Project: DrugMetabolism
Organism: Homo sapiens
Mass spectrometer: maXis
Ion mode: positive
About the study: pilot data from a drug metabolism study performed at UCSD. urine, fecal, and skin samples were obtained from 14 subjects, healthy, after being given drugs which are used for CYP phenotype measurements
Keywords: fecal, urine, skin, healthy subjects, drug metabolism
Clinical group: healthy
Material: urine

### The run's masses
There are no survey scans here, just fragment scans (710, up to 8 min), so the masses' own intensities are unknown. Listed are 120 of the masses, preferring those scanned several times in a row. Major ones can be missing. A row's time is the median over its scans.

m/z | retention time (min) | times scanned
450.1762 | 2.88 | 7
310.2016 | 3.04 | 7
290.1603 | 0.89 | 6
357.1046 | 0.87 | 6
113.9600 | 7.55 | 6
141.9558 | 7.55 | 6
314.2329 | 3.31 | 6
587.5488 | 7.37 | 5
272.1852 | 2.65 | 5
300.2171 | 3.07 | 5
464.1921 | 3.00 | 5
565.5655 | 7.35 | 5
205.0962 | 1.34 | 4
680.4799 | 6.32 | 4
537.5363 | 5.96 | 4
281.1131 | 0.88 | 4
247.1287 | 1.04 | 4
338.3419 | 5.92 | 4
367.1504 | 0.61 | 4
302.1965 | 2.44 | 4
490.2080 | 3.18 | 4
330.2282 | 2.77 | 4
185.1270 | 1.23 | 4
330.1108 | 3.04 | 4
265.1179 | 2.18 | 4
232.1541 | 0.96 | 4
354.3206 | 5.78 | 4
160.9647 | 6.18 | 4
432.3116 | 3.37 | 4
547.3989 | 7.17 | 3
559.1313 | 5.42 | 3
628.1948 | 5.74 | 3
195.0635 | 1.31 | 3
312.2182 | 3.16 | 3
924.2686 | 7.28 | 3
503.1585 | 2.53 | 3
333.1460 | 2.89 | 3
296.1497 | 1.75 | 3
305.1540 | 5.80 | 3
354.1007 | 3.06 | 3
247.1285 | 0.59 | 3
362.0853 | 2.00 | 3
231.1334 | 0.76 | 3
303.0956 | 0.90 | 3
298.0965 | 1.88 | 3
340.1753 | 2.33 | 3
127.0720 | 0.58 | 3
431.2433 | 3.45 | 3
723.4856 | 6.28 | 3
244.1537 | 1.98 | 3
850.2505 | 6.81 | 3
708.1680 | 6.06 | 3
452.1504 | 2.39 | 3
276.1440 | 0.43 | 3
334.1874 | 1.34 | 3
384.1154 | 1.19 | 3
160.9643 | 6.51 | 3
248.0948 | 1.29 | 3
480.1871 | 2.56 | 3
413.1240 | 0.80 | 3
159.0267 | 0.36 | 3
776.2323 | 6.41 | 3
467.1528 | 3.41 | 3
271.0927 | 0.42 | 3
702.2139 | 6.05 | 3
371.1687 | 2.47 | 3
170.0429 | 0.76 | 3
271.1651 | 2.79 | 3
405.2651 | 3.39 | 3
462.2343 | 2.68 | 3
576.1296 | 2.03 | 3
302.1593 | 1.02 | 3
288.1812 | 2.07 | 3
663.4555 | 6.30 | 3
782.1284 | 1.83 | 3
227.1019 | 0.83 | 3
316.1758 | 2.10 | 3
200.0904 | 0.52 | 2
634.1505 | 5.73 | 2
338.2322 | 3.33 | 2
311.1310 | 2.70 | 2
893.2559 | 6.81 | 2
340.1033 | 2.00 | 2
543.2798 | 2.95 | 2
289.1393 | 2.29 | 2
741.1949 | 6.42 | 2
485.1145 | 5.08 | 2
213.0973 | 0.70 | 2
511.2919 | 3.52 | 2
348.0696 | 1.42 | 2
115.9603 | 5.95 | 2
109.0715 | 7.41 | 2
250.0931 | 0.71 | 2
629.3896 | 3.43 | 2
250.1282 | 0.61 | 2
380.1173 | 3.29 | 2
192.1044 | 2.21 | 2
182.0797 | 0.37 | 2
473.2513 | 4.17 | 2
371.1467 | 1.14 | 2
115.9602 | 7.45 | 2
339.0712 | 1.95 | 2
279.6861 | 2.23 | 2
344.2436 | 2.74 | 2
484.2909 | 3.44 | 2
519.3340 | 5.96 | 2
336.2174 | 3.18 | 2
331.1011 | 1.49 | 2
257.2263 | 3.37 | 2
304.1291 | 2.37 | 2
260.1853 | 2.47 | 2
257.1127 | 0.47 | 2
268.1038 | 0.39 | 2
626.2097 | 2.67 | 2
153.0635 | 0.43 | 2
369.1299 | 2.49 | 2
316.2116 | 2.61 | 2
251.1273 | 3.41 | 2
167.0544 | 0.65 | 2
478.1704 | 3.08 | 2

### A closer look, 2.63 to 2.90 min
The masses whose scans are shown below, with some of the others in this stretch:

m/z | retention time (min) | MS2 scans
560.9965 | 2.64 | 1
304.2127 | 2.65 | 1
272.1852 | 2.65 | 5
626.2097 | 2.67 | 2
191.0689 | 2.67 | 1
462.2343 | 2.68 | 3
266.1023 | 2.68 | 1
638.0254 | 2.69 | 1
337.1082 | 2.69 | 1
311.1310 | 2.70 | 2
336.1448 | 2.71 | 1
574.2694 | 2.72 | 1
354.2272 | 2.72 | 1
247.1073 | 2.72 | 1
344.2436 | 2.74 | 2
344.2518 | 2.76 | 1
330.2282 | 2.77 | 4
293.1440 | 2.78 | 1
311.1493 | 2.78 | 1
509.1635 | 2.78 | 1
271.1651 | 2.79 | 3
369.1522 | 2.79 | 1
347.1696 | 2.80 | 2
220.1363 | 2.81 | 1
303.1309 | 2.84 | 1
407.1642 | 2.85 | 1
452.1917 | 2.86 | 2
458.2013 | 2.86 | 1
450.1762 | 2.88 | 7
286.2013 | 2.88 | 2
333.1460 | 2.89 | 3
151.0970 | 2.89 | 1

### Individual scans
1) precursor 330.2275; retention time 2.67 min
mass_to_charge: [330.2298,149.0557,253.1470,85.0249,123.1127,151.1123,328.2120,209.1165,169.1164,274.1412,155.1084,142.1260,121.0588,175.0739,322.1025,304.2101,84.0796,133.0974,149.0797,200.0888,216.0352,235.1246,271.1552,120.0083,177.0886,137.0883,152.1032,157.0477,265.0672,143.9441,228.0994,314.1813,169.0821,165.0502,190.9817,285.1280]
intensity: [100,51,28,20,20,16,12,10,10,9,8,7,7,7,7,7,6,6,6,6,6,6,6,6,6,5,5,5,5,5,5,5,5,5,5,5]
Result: Tentative composition C17H32NO5+. This scan alone may not settle the call.

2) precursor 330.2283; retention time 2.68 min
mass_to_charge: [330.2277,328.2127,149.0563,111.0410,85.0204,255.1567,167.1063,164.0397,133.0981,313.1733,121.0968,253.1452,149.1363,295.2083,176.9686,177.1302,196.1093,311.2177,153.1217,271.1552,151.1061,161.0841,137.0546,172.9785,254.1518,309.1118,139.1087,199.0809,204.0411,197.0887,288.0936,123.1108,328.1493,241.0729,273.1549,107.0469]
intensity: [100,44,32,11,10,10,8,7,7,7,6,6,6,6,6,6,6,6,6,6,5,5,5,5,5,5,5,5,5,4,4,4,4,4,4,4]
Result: Tentative composition C17H32NO5+. This scan alone may not settle the call.

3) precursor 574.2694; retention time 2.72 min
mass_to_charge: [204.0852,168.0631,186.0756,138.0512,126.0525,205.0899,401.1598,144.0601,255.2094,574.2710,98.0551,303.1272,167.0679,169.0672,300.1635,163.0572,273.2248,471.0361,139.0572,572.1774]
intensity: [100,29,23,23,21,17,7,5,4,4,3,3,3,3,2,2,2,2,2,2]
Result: Tentative composition C27H44NO10S+. Estimated probability 0.69.
Assigned peaks:
574.2710: C27H44NO10S+ precursor
401.1598: C19H29O7S+
186.0756: C8H12NO4+
168.0631: C8H10NO3+

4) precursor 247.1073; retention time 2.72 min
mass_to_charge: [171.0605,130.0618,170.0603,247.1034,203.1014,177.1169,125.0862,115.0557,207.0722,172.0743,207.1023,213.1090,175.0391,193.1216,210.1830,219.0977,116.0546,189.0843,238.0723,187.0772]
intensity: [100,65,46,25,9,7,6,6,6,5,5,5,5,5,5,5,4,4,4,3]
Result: Ion C13H15N2O3+, likely [M+H]+ of C13H14N2O3; structure open. Estimated probability 0.82.
Structure candidates for C13H14N2O3 [M+H]+, most likely first:
N-Acetyltryptophan, CC(=O)NC(Cc1c[nH]c2ccccc12)C(=O)O 0.28
none of these 0.72
Assigned peaks:
207.1023: C12H15O3+ loss of CN2
175.0391: C10H7O3+ loss of C3H8N2
172.0743: C11H10NO+ loss of C2H5NO2
170.0603: C11H8NO+ loss of C2H7NO2

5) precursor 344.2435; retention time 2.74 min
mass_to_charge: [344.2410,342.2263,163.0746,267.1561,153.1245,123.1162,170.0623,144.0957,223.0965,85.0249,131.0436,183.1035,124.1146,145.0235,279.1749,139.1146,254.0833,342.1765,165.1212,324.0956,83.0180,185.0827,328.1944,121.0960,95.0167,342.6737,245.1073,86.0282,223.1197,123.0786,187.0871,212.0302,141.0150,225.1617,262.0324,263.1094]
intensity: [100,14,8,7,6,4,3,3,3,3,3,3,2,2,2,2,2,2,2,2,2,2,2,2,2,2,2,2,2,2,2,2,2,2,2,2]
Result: Tentative composition C18H34NO5+. The call may need more than this one scan.

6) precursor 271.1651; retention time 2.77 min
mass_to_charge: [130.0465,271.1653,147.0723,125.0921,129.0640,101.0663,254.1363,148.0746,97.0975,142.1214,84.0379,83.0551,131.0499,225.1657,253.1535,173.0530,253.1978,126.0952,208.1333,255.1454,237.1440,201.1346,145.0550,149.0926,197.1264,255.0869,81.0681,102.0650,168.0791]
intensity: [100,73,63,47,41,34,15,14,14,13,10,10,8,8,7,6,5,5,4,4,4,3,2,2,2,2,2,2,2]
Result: Composition C13H23N2O4+; not identified further. This scan alone may not settle the call.

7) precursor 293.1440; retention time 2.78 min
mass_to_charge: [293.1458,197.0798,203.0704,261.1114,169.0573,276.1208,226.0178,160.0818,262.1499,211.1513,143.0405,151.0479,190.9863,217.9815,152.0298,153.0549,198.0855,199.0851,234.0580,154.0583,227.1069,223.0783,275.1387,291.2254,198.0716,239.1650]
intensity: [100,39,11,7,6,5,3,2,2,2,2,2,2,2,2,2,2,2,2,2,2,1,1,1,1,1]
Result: Tentative composition C13H22N2NaO4+. This scan alone may not settle the call. Estimated probability 0.79.
Assigned peaks:
293.1458: C13H22N2NaO4+ precursor
276.1208: C13H19NNaO4+ loss of NH3
197.0798: C10H13O4+ loss of C3H9N2Na
169.0573: C5H10N2NaO3+
153.0549: C8H9O3+
152.0298: C5H7NNaO3+
143.0405: C3H8N2NaO3+

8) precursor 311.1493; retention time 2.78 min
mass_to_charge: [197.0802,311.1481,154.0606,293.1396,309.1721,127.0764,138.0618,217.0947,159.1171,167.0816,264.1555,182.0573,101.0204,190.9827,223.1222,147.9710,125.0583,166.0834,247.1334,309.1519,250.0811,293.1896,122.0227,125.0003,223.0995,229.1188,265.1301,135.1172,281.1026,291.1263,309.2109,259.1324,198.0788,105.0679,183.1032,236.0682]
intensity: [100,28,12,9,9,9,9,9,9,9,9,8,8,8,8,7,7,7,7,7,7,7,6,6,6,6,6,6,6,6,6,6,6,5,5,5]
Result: Tentative composition C16H23O6+. Estimated probability 0.80.
Assigned peaks:
311.1481: C16H23O6+ precursor
293.1396: C16H21O5+ loss of H2O
281.1026: C14H17O6+ loss of C2H6
247.1334: C15H19O3+ loss of CH2O2 + H2O
197.0802: C10H13O4+
159.1171: C12H15+
135.1172: C10H15+
127.0764: C7H11O2+
125.0583: C7H9O2+
105.0679: C8H9+

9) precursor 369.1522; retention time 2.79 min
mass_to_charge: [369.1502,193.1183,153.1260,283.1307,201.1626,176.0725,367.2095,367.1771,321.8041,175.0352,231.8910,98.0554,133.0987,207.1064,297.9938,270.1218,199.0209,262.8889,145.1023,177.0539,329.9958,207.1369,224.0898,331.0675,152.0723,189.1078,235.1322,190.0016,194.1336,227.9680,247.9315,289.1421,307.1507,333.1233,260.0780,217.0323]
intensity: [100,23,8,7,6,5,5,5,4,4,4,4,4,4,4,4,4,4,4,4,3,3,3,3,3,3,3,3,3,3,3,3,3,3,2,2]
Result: Tentative composition C16H26NaO8+.

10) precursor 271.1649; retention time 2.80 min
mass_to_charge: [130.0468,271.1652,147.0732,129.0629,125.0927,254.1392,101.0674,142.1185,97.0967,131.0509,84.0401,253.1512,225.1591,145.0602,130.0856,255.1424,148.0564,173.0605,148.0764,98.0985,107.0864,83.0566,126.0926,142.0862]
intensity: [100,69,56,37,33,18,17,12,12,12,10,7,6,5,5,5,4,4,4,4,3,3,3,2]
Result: Composition C13H23N2O4+; not identified further. This scan alone may not settle the call. Some main peaks are unassigned, so the spectrum may be mixed.

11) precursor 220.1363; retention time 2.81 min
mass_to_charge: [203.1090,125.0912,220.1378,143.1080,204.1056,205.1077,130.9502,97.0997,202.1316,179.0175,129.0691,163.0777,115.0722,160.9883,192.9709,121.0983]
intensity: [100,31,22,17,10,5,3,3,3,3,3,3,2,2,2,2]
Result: Tentative composition C10H22NO2S+. Another ion of the same compound would help confirm this. Estimated probability 0.66.
Assigned peaks:
220.1378: C10H22NO2S+ precursor
204.1056: C9H18NO2S+ loss of CH4
203.1090: C10H19O2S+ loss of NH3

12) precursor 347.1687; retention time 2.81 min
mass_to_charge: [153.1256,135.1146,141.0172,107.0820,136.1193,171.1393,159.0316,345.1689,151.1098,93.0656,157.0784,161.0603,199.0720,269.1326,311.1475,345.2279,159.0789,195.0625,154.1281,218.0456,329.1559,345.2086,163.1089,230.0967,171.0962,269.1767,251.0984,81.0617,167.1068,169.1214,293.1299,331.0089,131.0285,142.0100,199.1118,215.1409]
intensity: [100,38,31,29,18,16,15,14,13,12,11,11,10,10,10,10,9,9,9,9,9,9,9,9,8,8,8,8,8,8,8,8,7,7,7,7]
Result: Tentative composition C16H27O8+. Estimated probability 0.59.
Assigned peaks:
329.1559: C16H25O7+ loss of H2O
311.1475: C16H23O6+ loss of 2 H2O
215.1409: C15H19O+
199.1118: C14H15O+
169.1214: C10H17O2+
167.1068: C10H15O2+
161.0603: C10H9O2+
159.0789: C11H11O+
153.1256: C10H17O+
151.1098: C10H15O+
141.0172: C6H5O4+
135.1146: C10H15+

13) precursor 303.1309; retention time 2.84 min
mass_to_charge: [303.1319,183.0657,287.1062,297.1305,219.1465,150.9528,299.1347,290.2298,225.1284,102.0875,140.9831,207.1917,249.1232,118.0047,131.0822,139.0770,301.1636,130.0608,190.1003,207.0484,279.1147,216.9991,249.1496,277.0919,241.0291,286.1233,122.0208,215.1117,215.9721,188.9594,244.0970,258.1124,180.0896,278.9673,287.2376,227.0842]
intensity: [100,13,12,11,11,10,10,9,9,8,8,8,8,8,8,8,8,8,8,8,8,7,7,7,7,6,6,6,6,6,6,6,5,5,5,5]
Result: Composition C14H20N2NaO4+; not identified further. Another ion of the same compound would help confirm this.

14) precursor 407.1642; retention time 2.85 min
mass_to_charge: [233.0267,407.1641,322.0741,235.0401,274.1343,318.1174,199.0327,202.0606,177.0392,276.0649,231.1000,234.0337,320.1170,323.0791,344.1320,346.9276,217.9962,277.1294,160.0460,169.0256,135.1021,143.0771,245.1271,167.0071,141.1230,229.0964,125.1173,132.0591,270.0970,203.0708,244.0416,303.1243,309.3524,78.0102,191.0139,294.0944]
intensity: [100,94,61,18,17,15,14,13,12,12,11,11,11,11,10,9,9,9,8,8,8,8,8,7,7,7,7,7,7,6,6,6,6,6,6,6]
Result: Formula candidates: C20H27N2O5S+ 0.11. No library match.

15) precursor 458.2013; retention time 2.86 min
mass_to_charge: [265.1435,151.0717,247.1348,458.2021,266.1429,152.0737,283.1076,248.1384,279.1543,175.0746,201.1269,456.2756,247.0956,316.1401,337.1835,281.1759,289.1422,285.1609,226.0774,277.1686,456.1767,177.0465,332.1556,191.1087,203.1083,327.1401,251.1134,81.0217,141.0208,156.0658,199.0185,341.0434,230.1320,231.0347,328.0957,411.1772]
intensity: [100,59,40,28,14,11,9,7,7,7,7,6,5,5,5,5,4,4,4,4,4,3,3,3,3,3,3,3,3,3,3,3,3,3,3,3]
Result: Composition C21H32NO10+; not identified further. Estimated probability 0.96. Likely class: Organooxygen compounds. This scan alone may not settle the call.
Assigned peaks:
458.2021: C21H32NO10+ precursor
337.1835: C15H29O8+
316.1401: C14H22NO7+
289.1422: C17H21O4+
265.1435: C15H21O4+
247.0956: C14H15O4+
201.1269: C14H17O+
175.0746: C11H11O2+

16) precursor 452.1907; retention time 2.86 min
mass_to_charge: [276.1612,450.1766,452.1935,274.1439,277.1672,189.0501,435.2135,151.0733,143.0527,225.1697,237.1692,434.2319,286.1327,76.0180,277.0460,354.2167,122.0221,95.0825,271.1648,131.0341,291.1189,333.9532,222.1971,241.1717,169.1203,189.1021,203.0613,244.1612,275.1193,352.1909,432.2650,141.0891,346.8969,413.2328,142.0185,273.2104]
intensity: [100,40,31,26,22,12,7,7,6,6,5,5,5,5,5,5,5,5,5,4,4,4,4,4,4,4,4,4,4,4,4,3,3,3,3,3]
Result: Tentative composition C22H30NO9+. This scan alone may not settle the call.

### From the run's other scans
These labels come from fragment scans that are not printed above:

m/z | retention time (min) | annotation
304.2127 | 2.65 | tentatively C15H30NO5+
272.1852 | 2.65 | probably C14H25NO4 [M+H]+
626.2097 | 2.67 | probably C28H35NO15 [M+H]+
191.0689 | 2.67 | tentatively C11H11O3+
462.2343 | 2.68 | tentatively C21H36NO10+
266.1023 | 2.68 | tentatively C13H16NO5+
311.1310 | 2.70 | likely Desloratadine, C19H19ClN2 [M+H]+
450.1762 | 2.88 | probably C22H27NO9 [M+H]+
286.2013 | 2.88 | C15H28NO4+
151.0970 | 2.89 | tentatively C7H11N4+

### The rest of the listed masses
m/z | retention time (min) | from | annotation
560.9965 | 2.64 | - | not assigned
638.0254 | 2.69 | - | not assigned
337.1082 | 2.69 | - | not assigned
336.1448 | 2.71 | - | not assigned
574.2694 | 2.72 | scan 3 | tentatively C27H44NO10S+
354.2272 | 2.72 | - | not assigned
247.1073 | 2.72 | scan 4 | probably C13H14N2O3 [M+H]+
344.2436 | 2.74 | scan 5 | tentatively C18H34NO5+
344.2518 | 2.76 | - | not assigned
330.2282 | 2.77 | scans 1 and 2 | tentatively C17H32NO5+
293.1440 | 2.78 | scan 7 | tentatively C13H22N2NaO4+
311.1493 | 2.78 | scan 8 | tentatively C16H23O6+
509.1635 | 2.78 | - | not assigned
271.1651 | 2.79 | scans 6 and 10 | probably C13H23N2O4+
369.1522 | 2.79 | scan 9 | tentatively C16H26NaO8+
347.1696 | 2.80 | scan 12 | tentatively C16H27O8+
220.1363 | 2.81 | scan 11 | tentatively C10H22NO2S+
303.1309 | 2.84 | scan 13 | probably C14H20N2NaO4+
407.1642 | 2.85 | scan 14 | not assigned
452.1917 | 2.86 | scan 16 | tentatively C22H30NO9+
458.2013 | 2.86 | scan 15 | probably C21H32NO10+
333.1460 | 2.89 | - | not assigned